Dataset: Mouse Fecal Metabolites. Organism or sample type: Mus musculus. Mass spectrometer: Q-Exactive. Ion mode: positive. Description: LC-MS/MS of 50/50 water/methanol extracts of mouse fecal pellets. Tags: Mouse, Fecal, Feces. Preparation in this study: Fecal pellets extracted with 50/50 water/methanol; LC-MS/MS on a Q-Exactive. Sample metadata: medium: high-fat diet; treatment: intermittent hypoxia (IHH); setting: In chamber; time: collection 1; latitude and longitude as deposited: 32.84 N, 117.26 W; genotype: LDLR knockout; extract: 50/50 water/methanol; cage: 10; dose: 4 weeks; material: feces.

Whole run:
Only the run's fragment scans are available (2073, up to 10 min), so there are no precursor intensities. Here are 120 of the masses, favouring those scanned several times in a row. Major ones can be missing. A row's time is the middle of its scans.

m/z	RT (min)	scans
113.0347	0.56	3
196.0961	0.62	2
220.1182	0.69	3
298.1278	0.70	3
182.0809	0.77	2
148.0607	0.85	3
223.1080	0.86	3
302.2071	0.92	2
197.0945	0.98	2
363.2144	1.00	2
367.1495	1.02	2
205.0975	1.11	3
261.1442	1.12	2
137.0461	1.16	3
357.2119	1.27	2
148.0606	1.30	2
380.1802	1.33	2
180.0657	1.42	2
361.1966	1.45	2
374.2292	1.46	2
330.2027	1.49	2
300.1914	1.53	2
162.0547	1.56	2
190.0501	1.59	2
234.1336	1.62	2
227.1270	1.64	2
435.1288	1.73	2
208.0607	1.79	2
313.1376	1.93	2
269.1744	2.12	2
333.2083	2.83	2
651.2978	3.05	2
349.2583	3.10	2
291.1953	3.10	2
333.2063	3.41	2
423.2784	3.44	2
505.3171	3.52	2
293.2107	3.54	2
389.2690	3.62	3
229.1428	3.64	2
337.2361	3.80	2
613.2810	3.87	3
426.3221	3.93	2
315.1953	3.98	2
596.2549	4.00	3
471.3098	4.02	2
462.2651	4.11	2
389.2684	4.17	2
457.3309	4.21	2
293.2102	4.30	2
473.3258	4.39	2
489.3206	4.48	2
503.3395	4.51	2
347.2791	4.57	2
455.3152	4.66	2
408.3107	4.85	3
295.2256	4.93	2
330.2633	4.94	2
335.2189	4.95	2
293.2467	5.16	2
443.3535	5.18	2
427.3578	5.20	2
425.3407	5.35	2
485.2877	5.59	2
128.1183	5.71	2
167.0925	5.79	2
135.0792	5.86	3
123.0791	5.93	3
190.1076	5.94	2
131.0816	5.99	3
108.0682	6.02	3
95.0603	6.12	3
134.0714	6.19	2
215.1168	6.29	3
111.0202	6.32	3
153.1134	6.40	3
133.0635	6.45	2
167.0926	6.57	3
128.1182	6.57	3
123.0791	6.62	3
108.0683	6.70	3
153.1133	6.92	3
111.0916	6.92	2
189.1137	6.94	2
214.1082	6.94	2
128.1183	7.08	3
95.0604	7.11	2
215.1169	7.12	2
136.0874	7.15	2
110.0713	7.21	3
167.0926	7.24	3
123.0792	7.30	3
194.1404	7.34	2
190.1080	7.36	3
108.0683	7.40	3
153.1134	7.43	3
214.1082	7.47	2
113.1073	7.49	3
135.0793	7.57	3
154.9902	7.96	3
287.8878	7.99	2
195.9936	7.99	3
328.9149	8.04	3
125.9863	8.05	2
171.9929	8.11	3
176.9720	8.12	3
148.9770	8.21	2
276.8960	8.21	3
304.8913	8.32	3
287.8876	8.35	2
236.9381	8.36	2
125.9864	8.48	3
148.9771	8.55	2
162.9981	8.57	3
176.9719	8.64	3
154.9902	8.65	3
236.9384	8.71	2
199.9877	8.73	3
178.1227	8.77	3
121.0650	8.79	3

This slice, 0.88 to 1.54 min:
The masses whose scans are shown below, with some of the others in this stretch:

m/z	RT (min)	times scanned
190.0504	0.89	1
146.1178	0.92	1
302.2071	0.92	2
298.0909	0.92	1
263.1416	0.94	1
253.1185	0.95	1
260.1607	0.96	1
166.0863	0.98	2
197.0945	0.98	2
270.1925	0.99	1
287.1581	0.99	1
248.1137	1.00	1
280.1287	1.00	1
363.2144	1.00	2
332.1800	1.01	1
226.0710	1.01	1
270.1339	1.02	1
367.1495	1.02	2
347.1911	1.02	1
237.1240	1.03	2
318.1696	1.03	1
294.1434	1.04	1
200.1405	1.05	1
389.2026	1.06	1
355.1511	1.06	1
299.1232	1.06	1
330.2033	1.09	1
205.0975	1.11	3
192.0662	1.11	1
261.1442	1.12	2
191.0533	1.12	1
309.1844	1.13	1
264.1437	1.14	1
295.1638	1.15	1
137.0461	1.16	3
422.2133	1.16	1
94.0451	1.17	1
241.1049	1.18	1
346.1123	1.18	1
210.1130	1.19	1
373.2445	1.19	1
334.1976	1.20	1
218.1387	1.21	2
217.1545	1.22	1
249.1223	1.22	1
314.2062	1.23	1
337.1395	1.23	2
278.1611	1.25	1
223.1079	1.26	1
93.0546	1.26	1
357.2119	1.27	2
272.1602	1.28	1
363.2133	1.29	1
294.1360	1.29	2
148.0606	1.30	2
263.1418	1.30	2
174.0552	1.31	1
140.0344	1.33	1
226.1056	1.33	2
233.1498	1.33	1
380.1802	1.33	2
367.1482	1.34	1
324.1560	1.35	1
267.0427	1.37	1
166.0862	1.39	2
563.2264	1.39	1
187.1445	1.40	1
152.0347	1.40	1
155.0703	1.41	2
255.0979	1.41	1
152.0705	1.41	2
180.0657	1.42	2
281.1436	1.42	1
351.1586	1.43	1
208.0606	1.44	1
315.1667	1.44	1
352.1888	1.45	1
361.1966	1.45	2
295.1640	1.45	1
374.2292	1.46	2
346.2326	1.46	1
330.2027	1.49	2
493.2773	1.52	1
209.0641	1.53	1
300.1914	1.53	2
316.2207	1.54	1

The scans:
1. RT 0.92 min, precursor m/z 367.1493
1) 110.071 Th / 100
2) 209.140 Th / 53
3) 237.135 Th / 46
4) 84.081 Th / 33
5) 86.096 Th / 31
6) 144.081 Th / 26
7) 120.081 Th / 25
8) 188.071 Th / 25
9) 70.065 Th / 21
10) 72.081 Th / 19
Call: C17H23N2O7+; most likely C17H22N2O7 as [M+H]+. No structure assigned. This scan alone may not settle the call.
Peak assignments: 188.071 C11H10NO2+; 144.081 C10H10N+; 120.081 C8H10N+; 86.096 C5H12N+; 84.081 C5H10N+; 72.081 C4H10N+; 70.065 C4H8N+

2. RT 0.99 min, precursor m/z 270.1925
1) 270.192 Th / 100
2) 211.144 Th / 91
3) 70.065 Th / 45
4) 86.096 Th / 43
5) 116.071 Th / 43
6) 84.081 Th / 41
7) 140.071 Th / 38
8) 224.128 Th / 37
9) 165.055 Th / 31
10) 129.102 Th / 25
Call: C12H24N5O2+; most likely C12H23N5O2 as [M+H]+. No structure assigned. Likely class: Carboxylic acids and derivatives. This scan alone may not settle the call.
Peak assignments: 270.192 C12H24N5O2+ precursor; 211.144 C11H19N2O2+ (CH5N3 lost); 140.071 C7H10NO2+; 129.102 C6H13N2O+; 116.071 C5H10NO2+; 86.096 C5H12N+; 84.081 C5H10N+; 70.065 C4H8N+
Candidates for C12H23N5O2 [M+H]+, with the chance of each: cyclo(L-Leu-Arg), CC(C)CC1NC(=O)C(CCCNC(=N)N)NC1=O, p=33%; CCC(C)C1NC(=O)C(CCCNC(=N)N)NC1=O (in silico), p=7%; not listed, p=60%

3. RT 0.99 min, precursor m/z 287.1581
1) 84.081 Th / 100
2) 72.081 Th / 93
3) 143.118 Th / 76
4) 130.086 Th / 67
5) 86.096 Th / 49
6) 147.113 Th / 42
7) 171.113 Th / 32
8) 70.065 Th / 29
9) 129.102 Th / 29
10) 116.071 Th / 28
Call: C13H23N2O5+; most likely C13H22N2O5 as [M+H]+. No structure assigned.
Peak assignments: 171.113 C8H15N2O2+; 147.113 C6H15N2O2+; 143.118 C7H15N2O+; 130.086 C6H12NO2+; 129.102 C6H13N2O+; 116.071 C5H10NO2+; 86.096 C5H12N+; 84.081 C5H10N+; 72.081 C4H10N+; 70.065 C4H8N+

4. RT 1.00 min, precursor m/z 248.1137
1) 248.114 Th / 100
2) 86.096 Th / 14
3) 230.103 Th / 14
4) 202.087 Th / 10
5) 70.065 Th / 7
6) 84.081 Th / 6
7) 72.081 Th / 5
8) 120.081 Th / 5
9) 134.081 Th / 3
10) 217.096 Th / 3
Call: Ion formula probably C11H14N5O2+. This scan alone may not settle the call.
Peak assignments: 248.114 C11H14N5O2+ precursor; 230.103 C11H12N5O+ (H2O lost); 120.081 C8H10N+; 84.081 C5H10N+; 72.081 C4H10N+; 70.065 C4H8N+

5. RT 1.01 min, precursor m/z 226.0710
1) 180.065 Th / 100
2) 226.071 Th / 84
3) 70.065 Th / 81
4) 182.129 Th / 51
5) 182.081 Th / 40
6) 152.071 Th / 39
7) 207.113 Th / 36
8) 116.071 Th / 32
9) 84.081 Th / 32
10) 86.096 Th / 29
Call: C10H12NO5+; most likely C10H11NO5 as [M+H]+. No structure assigned.

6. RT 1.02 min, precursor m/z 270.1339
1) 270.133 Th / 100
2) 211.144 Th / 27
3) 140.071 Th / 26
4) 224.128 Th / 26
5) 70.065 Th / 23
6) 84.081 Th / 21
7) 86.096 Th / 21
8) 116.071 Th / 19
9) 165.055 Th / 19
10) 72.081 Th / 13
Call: C13H20NO5+; most likely C13H19NO5 as [M+H]+. No structure assigned. This scan alone may not settle the call.
Peak assignments: 270.133 C13H20NO5+ precursor; 224.128 C12H18NO3+ (CH2O2 lost); 165.055 C9H9O3+; 140.071 C7H10NO2+; 116.071 C5H10NO2+; 86.096 C5H12N+; 84.081 C5H10N+; 72.081 C4H10N+; 70.065 C4H8N+

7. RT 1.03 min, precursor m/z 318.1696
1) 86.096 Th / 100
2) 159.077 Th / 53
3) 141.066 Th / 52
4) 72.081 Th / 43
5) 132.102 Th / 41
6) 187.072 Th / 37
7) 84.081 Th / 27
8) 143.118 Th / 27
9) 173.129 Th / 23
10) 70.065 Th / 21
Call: Fragments with one fitting formula: 86.096 C5H12N+, 84.081 C5H10N+, 72.081 C4H10N+, 70.065 C4H8N+. Often a marker: 86.096 (leucine or isoleucine immonium), 84.081 (lysine or pipecolate immonium), 70.065 (proline immonium); isomers are possible. No confident formula. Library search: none.

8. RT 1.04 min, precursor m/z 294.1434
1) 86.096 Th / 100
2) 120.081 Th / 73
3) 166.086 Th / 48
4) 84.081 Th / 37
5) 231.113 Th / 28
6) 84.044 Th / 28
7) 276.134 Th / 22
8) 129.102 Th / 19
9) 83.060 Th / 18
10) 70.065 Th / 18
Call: Tentatively Gln-Phe, NC(=O)CCC(N)C(=O)NC(Cc1ccccc1)C(=O)O or a related isomer (C14H19N3O4, [M+H]+). Likely class: Carboxylic acids and derivatives.
Peak assignments: 276.134 C14H18N3O3+ (H2O lost); 231.113 C13H15N2O2+ (CH5NO2 lost); 166.086 C9H12NO2+; 129.102 C6H13N2O+; 120.081 C8H10N+; 86.096 C5H12N+; 84.081 C5H10N+; 84.044 C4H6NO+; 83.060 C4H7N2+; 70.065 C4H8N+
Candidates for C14H19N3O4 [M+H]+, with the chance of each: Gln-Phe, NC(=O)CCC(N)C(=O)NC(Cc1ccccc1)C(=O)O, p=42%; Phe-Gln, NC(=O)CCC(NC(=O)C(N)Cc1ccccc1)C(=O)O, p=3%; not listed, p=55%

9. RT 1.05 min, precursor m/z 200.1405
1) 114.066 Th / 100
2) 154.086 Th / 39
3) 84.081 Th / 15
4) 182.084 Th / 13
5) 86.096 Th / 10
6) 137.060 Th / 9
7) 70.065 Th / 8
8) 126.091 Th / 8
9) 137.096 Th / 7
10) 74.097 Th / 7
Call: Fragments with one fitting formula: 86.096 C5H12N+, 84.081 C5H10N+, 74.097 C4H12N+, 70.065 C4H8N+. Often a marker: 84.081 (lysine or pipecolate immonium); isomers are possible. No confident formula. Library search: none.

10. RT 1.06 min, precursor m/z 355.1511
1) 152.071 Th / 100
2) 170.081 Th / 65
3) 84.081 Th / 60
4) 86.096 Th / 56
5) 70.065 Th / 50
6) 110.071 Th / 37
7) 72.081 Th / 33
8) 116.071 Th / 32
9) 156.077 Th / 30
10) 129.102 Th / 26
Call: C16H23N2O7+; most likely C16H22N2O7 as [M+H]+. No structure assigned.
Peak assignments: 170.081 C8H12NO3+; 152.071 C8H10NO2+; 129.102 C6H13N2O+; 116.071 C5H10NO2+; 86.096 C5H12N+; 84.081 C5H10N+; 72.081 C4H10N+; 70.065 C4H8N+

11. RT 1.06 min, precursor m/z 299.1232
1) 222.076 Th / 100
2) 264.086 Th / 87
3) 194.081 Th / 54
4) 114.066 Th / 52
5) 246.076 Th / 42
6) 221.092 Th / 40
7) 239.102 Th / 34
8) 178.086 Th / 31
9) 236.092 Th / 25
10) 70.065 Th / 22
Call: Ion formula probably C13H19N2O6+.
Peak assignments: 264.086 C13H14NO5+ (H2O + NH3 lost); 246.076 C13H12NO4+ (2 H2O + NH3 lost); 239.102 C11H15N2O4+ (C2H4O2 lost); 236.092 C12H14NO4+ (CH5NO2 lost); 222.076 C11H12NO4+ (C2H7NO2 lost); 221.092 C11H13N2O3+ (C2H6O3 lost); 194.081 C10H12NO3+; 178.086 C10H12NO2+; 70.065 C4H8N+
Candidates for C13H15NO6 [M+NH4]+, with the chance of each: O=C(O)CCc1cc(O)c2n(c1=O)C(C(=O)O)CCC2, p=16%; not listed, p=84%

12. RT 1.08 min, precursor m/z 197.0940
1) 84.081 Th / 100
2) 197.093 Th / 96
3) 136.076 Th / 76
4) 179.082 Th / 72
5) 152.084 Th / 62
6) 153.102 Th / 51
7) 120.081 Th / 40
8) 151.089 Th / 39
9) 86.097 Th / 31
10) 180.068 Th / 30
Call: C9H13N2O3+; most likely C9H12N2O3 as [M+H]+. No structure assigned.
Peak assignments: 197.093 C9H13N2O3+ precursor; 179.082 C9H11N2O2+ (H2O lost); 153.102 C8H13N2O+ (CO2 lost); 136.076 C8H10NO+ (CH3NO2 lost); 120.081 C8H10N+ (CH3NO3 lost); 84.081 C5H10N+

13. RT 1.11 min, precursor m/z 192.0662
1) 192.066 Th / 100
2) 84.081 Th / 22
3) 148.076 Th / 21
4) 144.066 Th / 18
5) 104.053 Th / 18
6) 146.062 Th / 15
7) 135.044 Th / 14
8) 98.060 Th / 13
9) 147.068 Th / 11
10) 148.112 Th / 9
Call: Ion formula probably C10H10NO3+. This scan alone may not settle the call.

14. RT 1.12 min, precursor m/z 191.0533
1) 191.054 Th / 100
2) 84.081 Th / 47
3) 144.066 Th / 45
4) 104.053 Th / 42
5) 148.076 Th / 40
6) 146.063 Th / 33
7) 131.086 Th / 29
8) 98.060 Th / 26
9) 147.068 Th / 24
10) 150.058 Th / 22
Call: Fragments with one fitting formula: 131.086 C10H11+. No confident formula. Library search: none.

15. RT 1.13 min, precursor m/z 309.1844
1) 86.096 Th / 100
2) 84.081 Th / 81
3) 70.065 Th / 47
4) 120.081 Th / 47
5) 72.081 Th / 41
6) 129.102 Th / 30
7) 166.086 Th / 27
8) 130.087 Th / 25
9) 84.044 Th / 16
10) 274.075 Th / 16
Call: Fragments with one fitting formula: 120.081 C8H10N+, 86.096 C5H12N+, 84.081 C5H10N+, 84.044 C4H6NO+, 72.081 C4H10N+, 70.065 C4H8N+. Often a marker: 120.081 (phenylalanine immonium), 86.096 (leucine or isoleucine immonium), 84.081 (lysine or pipecolate immonium); isomers are possible. Formula candidates: C13H29N2O4S+, score 0.17. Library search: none.

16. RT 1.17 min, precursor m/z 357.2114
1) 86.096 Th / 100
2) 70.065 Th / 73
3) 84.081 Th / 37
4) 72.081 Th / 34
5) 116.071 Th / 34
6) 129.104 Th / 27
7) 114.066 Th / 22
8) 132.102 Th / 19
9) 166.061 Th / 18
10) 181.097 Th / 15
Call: Tentatively Gln-Leu-Pro, CC(C)CC(NC(=O)C(N)CCC(N)=O)C(=O)N1CCCC1C(=O)O or a related isomer (C16H28N4O5, [M+H]+).
Peak assignments: 181.097 C9H13N2O2+; 166.061 C7H8N3O2+; 132.102 C6H14NO2+; 116.071 C5H10NO2+; 114.066 C4H8N3O+; 86.096 C5H12N+; 84.081 C5H10N+; 72.081 C4H10N+; 70.065 C4H8N+

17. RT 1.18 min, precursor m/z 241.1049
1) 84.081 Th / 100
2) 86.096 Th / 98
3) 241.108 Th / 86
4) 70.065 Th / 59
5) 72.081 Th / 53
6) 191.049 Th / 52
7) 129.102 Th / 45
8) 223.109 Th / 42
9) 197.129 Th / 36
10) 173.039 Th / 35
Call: Fragments with one fitting formula: 86.096 C5H12N+, 84.081 C5H10N+, 72.081 C4H10N+, 70.065 C4H8N+. Often a marker: 86.096 (leucine or isoleucine immonium), 84.081 (lysine or pipecolate immonium), 70.065 (proline immonium); isomers are possible. No confident formula. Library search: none.

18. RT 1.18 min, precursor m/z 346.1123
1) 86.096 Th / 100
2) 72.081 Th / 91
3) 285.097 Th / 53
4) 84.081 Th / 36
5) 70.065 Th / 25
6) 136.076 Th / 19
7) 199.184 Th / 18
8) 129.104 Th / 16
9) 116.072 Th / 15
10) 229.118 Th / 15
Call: Fragments with one fitting formula: 116.072 C5H10NO2+, 86.096 C5H12N+, 84.081 C5H10N+, 72.081 C4H10N+, 70.065 C4H8N+. Often a marker: 86.096 (leucine or isoleucine immonium), 84.081 (lysine or pipecolate immonium), 70.065 (proline immonium); isomers are possible. Formula candidates: C14H20NO9+, score 0.49. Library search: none.

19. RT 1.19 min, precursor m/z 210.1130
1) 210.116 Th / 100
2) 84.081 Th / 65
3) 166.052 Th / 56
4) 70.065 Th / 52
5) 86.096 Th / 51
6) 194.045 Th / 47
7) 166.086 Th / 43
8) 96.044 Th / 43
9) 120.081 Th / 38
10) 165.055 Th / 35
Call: Mass differences fit C2H7N to 165.055. Fragments with one fitting formula: 120.081 C8H10N+, 86.096 C5H12N+, 84.081 C5H10N+, 70.065 C4H8N+. Often a marker: 120.081 (phenylalanine immonium), 86.096 (leucine or isoleucine immonium), 84.081 (lysine or pipecolate immonium); isomers are possible. No confident formula. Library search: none.

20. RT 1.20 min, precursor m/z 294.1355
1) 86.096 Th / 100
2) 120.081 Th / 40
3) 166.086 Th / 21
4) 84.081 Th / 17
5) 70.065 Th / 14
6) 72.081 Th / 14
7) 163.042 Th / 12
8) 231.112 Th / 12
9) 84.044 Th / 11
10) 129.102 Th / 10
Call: Fragments with one fitting formula: 120.081 C8H10N+, 86.096 C5H12N+, 84.081 C5H10N+, 84.044 C4H6NO+, 72.081 C4H10N+, 70.065 C4H8N+. Often a marker: 120.081 (phenylalanine immonium), 86.096 (leucine or isoleucine immonium), 84.081 (lysine or pipecolate immonium); isomers are possible. Formula candidates: C12H24NO5S+, score 0.25. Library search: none.

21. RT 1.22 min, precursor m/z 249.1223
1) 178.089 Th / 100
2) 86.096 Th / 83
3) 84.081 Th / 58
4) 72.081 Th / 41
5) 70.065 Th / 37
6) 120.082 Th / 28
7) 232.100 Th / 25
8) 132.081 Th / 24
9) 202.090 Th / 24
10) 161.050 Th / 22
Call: The ion is C13H17N2O3+. This scan alone may not settle the call.
Peak assignments: 132.081 C9H10N+; 86.096 C5H12N+; 84.081 C5H10N+; 72.081 C4H10N+; 70.065 C4H8N+

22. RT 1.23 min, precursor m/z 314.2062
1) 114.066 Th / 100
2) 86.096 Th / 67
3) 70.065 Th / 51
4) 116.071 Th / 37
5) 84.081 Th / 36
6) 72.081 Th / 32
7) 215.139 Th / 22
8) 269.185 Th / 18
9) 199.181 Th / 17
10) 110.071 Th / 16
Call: Mass differences fit CH3NO to 269.185. Fragments with one fitting formula: 116.071 C5H10NO2+, 86.096 C5H12N+, 84.081 C5H10N+, 72.081 C4H10N+, 70.065 C4H8N+. Often a marker: 86.096 (leucine or isoleucine immonium), 84.081 (lysine or pipecolate immonium), 70.065 (proline immonium); isomers are possible. Formula candidates: C15H28N3O4+, score 0.27. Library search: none.

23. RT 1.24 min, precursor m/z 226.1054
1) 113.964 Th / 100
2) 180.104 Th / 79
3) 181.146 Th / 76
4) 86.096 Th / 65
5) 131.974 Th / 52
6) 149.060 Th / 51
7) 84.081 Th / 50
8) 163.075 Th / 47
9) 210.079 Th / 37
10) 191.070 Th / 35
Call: Fragments with one fitting formula: 86.096 C5H12N+, 84.081 C5H10N+. Often a marker: 86.096 (leucine or isoleucine immonium), 84.081 (lysine or pipecolate immonium); isomers are possible. No confident formula. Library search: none.

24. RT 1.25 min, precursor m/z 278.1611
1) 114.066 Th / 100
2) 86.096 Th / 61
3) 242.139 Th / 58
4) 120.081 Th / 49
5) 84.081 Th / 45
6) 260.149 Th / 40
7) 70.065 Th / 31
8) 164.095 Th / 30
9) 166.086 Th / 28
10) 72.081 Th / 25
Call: Ion formula probably C12H24NO6+. This scan alone may not settle the call.
Peak assignments: 260.149 C12H22NO5+ (H2O lost); 242.139 C12H20NO4+ (2 H2O lost); 166.086 C9H12NO2+; 120.081 C8H10N+; 86.096 C5H12N+; 84.081 C5H10N+; 72.081 C4H10N+; 70.065 C4H8N+

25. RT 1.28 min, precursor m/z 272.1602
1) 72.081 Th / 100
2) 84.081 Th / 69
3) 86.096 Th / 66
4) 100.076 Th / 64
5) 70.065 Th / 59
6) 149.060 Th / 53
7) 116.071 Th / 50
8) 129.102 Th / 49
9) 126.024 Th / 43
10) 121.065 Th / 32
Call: Ion formula probably C12H22N3O4+.
Peak assignments: 149.060 C9H9O2+; 129.102 C6H13N2O+; 121.065 C8H9O+; 116.071 C5H10NO2+; 100.076 C5H10NO+; 86.096 C5H12N+; 84.081 C5H10N+; 72.081 C4H10N+; 70.065 C4H8N+

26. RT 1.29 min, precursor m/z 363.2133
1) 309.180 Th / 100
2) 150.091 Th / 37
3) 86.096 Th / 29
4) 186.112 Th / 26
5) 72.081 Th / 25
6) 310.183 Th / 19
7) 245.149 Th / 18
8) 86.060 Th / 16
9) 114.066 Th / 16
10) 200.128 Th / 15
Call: C16H31N2O7+; most likely C16H30N2O7 as [M+H]+. No structure assigned.
Peak assignments: 309.180 C16H25N2O4+ (3 H2O lost); 245.149 C11H21N2O4+; 200.128 C10H18NO3+; 186.112 C9H16NO3+; 150.091 C9H12NO+; 86.096 C5H12N+; 86.060 C4H8NO+; 72.081 C4H10N+

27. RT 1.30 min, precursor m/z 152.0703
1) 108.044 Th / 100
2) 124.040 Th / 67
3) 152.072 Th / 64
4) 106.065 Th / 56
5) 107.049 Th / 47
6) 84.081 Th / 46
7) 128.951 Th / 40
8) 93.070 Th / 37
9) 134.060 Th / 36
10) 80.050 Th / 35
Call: Mass differences fit H2O to 134.060, C2H4 to 124.040, CH3NO to 107.049, CH2O2 to 106.065. Formula candidates: C8H10NO2+, score 0.86. The first would be C8H9NO2 as [M+H]+. Under C8H10NO2+: assigned ions: 134.060 C8H8NO+, 124.040 C6H6NO2+, 108.044 C6H6NO+, 107.049 C7H7O+, 106.065 C7H8N+, 93.070 C7H9+, 80.050 C5H6N+. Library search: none.

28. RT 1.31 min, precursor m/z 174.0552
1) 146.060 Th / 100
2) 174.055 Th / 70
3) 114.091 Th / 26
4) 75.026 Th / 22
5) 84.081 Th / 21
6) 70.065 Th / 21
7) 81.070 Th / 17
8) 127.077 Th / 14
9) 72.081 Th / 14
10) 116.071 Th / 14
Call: The ion is C10H8NO2+. This scan alone may not settle the call.

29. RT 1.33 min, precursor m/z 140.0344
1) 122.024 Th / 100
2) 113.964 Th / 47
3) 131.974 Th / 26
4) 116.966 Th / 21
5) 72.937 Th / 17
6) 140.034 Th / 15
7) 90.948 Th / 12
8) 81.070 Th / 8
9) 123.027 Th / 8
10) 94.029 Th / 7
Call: C6H6NO3+; most likely C6H5NO3 as [M+H]+. No structure assigned. Some main peaks are unassigned, so the spectrum may be mixed.

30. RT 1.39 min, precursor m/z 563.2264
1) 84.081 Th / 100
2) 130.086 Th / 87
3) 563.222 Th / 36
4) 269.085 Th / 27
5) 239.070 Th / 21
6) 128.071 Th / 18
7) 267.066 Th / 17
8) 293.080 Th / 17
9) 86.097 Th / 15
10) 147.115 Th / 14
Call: C27H35N2O11+; most likely C27H34N2O11 as [M+H]+. No structure assigned.
Peak assignments: 563.222 C27H35N2O11+ precursor; 293.080 C18H13O4+; 269.085 C9H17O9+; 267.066 C16H11O4+; 239.070 C15H11O3+; 130.086 C6H12NO2+; 128.071 C6H10NO2+; 86.097 C5H12N+; 84.081 C5H10N+

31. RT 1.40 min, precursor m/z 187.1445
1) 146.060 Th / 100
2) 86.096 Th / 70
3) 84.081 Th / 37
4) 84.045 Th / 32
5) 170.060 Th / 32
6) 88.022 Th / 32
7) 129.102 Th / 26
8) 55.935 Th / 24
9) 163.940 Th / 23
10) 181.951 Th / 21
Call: Ion formula probably C9H19N2O2+. Some main peaks are unassigned, so the spectrum may be mixed.

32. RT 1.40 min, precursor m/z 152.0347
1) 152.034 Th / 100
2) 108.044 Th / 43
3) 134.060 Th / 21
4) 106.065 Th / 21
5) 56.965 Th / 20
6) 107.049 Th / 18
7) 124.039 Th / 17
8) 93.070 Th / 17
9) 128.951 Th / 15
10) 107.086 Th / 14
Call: Mass differences fit CO to 124.039, CO2 to 108.044. No confident formula. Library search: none.

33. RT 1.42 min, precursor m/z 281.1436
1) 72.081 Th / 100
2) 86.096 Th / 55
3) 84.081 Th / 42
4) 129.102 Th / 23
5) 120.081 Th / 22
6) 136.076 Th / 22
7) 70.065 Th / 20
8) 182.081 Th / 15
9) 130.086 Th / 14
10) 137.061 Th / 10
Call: Fragments with one fitting formula: 120.081 C8H10N+, 86.096 C5H12N+, 84.081 C5H10N+, 72.081 C4H10N+, 70.065 C4H8N+. Often a marker: 120.081 (phenylalanine immonium), 86.096 (leucine or isoleucine immonium), 84.081 (lysine or pipecolate immonium); isomers are possible. No confident formula. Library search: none.

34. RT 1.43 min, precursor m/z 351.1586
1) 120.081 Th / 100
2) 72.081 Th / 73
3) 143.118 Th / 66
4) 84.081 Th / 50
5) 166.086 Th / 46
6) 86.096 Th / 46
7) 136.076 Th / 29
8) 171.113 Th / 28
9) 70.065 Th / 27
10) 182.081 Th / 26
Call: Fragments with one fitting formula: 120.081 C8H10N+, 86.096 C5H12N+, 84.081 C5H10N+, 72.081 C4H10N+, 70.065 C4H8N+. Often a marker: 120.081 (phenylalanine immonium), 86.096 (leucine or isoleucine immonium), 84.081 (lysine or pipecolate immonium); isomers are possible. Formula candidates: C14H27N2O6S+, score 0.10. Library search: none.

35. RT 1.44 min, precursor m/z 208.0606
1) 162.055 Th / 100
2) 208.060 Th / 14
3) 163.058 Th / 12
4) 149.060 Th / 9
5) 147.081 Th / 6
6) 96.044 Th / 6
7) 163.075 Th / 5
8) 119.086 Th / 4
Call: C10H10NO4+; most likely C10H9NO4 as [M+H]+. No structure assigned.
Peak assignments: 208.060 C10H10NO4+ precursor; 162.055 C9H8NO2+ (CH2O2 lost); 149.060 C9H9O2+ (CHNO2 lost); 96.044 C5H6NO+

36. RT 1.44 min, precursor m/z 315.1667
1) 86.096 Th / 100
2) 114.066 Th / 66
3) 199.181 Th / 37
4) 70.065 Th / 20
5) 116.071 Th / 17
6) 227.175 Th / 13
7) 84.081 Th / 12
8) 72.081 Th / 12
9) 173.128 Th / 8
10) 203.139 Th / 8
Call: Fragments with one fitting formula: 116.071 C5H10NO2+, 86.096 C5H12N+, 84.081 C5H10N+, 72.081 C4H10N+, 70.065 C4H8N+. Often a marker: 70.065 (proline immonium); isomers are possible. Formula candidates: C13H23N4O5+, score 0.41. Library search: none.

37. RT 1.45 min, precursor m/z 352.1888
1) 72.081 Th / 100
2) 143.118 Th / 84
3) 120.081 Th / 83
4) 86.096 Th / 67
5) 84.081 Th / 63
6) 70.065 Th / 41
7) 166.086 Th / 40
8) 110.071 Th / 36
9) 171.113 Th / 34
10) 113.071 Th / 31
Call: Tentatively Ala-Val-Tyr, CC(N)C(=O)NC(C(=O)NC(Cc1ccc(O)cc1)C(=O)O)C(C)C or a related isomer (C17H25N3O5, [M+H]+).
Peak assignments: 171.113 C8H15N2O2+; 166.086 C9H12NO2+; 143.118 C7H15N2O+; 120.081 C8H10N+; 113.071 C5H9N2O+; 110.071 C5H8N3+; 86.096 C5H12N+; 84.081 C5H10N+; 72.081 C4H10N+; 70.065 C4H8N+

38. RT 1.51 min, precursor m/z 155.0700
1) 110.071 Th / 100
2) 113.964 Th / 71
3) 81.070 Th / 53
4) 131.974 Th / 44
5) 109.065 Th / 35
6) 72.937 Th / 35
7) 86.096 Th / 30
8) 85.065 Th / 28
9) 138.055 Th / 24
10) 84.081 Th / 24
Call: Mass differences fit CH2O2 to 109.065, C2H2O3 to 81.070. Fragments with one fitting formula: 81.070 C6H9+. No confident formula. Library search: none.

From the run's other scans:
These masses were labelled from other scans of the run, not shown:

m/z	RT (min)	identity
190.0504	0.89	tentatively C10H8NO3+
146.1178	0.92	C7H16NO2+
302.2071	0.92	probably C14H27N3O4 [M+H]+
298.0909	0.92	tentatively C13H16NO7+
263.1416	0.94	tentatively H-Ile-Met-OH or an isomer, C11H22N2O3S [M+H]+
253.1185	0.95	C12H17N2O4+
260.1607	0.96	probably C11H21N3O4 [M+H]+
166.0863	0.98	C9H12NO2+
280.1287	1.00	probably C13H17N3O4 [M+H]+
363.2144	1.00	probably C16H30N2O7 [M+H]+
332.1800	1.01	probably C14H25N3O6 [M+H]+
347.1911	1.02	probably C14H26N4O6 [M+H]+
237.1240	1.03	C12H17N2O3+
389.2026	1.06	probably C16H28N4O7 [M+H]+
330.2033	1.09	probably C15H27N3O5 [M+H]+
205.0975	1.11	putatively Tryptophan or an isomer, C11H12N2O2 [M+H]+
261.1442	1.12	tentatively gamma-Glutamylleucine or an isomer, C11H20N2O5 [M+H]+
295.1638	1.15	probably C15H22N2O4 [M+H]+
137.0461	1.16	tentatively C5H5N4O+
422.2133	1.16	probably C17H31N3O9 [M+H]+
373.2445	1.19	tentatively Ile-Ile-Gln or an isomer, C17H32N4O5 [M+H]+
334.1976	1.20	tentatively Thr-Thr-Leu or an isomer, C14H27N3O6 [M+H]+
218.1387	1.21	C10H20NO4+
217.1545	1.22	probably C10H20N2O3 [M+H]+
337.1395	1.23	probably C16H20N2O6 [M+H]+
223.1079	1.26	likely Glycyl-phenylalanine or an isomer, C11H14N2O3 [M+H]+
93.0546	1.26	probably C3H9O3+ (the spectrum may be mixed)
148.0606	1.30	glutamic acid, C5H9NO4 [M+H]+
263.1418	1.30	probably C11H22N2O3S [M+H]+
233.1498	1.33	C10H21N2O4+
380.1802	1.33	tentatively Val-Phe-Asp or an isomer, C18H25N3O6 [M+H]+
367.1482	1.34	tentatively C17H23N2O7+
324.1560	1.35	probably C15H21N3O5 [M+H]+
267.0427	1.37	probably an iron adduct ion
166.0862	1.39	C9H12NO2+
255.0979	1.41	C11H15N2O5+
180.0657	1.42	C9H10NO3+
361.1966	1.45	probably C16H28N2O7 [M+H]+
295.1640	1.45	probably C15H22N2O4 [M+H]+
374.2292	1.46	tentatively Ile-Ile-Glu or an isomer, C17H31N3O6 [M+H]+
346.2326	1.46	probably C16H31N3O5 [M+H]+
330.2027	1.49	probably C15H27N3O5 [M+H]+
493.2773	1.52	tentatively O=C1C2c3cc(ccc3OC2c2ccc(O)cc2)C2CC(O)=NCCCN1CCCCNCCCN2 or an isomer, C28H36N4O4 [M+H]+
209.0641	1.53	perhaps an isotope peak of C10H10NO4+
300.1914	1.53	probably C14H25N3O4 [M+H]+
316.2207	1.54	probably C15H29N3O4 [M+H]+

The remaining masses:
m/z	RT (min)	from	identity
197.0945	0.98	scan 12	probably C9H12N2O3 [M+H]+
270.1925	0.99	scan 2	probably C12H23N5O2 [M+H]+
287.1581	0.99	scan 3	probably C13H22N2O5 [M+H]+
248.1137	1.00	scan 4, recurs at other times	tentatively C11H14N5O2+ (perhaps background, or a peak's tail)
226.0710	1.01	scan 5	probably C10H11NO5 [M+H]+
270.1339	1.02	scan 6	probably C13H19NO5 [M+H]+
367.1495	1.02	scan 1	probably C17H22N2O7 [M+H]+
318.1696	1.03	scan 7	unassigned
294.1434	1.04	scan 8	tentatively Gln-Phe or an isomer, C14H19N3O4 [M+H]+
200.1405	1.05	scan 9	unassigned
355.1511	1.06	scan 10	probably C16H22N2O7 [M+H]+
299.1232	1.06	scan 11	tentatively C13H19N2O6+
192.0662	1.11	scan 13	tentatively C10H10NO3+
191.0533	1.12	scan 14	unassigned
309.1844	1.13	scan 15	unassigned
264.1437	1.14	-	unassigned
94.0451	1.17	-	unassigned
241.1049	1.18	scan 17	unassigned
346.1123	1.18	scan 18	unassigned
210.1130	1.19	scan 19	unassigned
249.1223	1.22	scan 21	probably C13H17N2O3+
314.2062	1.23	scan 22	unassigned
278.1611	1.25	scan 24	tentatively C12H24NO6+
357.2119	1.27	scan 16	tentatively Gln-Leu-Pro or an isomer, C16H28N4O5 [M+H]+
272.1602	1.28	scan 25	tentatively C12H22N3O4+
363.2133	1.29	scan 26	probably C16H30N2O7 [M+H]+
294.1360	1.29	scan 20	unassigned
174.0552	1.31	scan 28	probably C10H8NO2+
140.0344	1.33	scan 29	probably C6H5NO3 [M+H]+ (the spectrum may be mixed)
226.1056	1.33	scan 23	unassigned
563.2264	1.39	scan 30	probably C27H34N2O11 [M+H]+
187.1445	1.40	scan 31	tentatively C9H19N2O2+ (the spectrum may be mixed)
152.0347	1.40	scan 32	unassigned
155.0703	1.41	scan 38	unassigned
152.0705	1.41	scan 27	unassigned
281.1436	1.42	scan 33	unassigned
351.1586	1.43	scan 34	unassigned
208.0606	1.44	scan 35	probably C10H9NO4 [M+H]+
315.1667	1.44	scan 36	unassigned
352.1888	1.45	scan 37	tentatively Ala-Val-Tyr or an isomer, C17H25N3O5 [M+H]+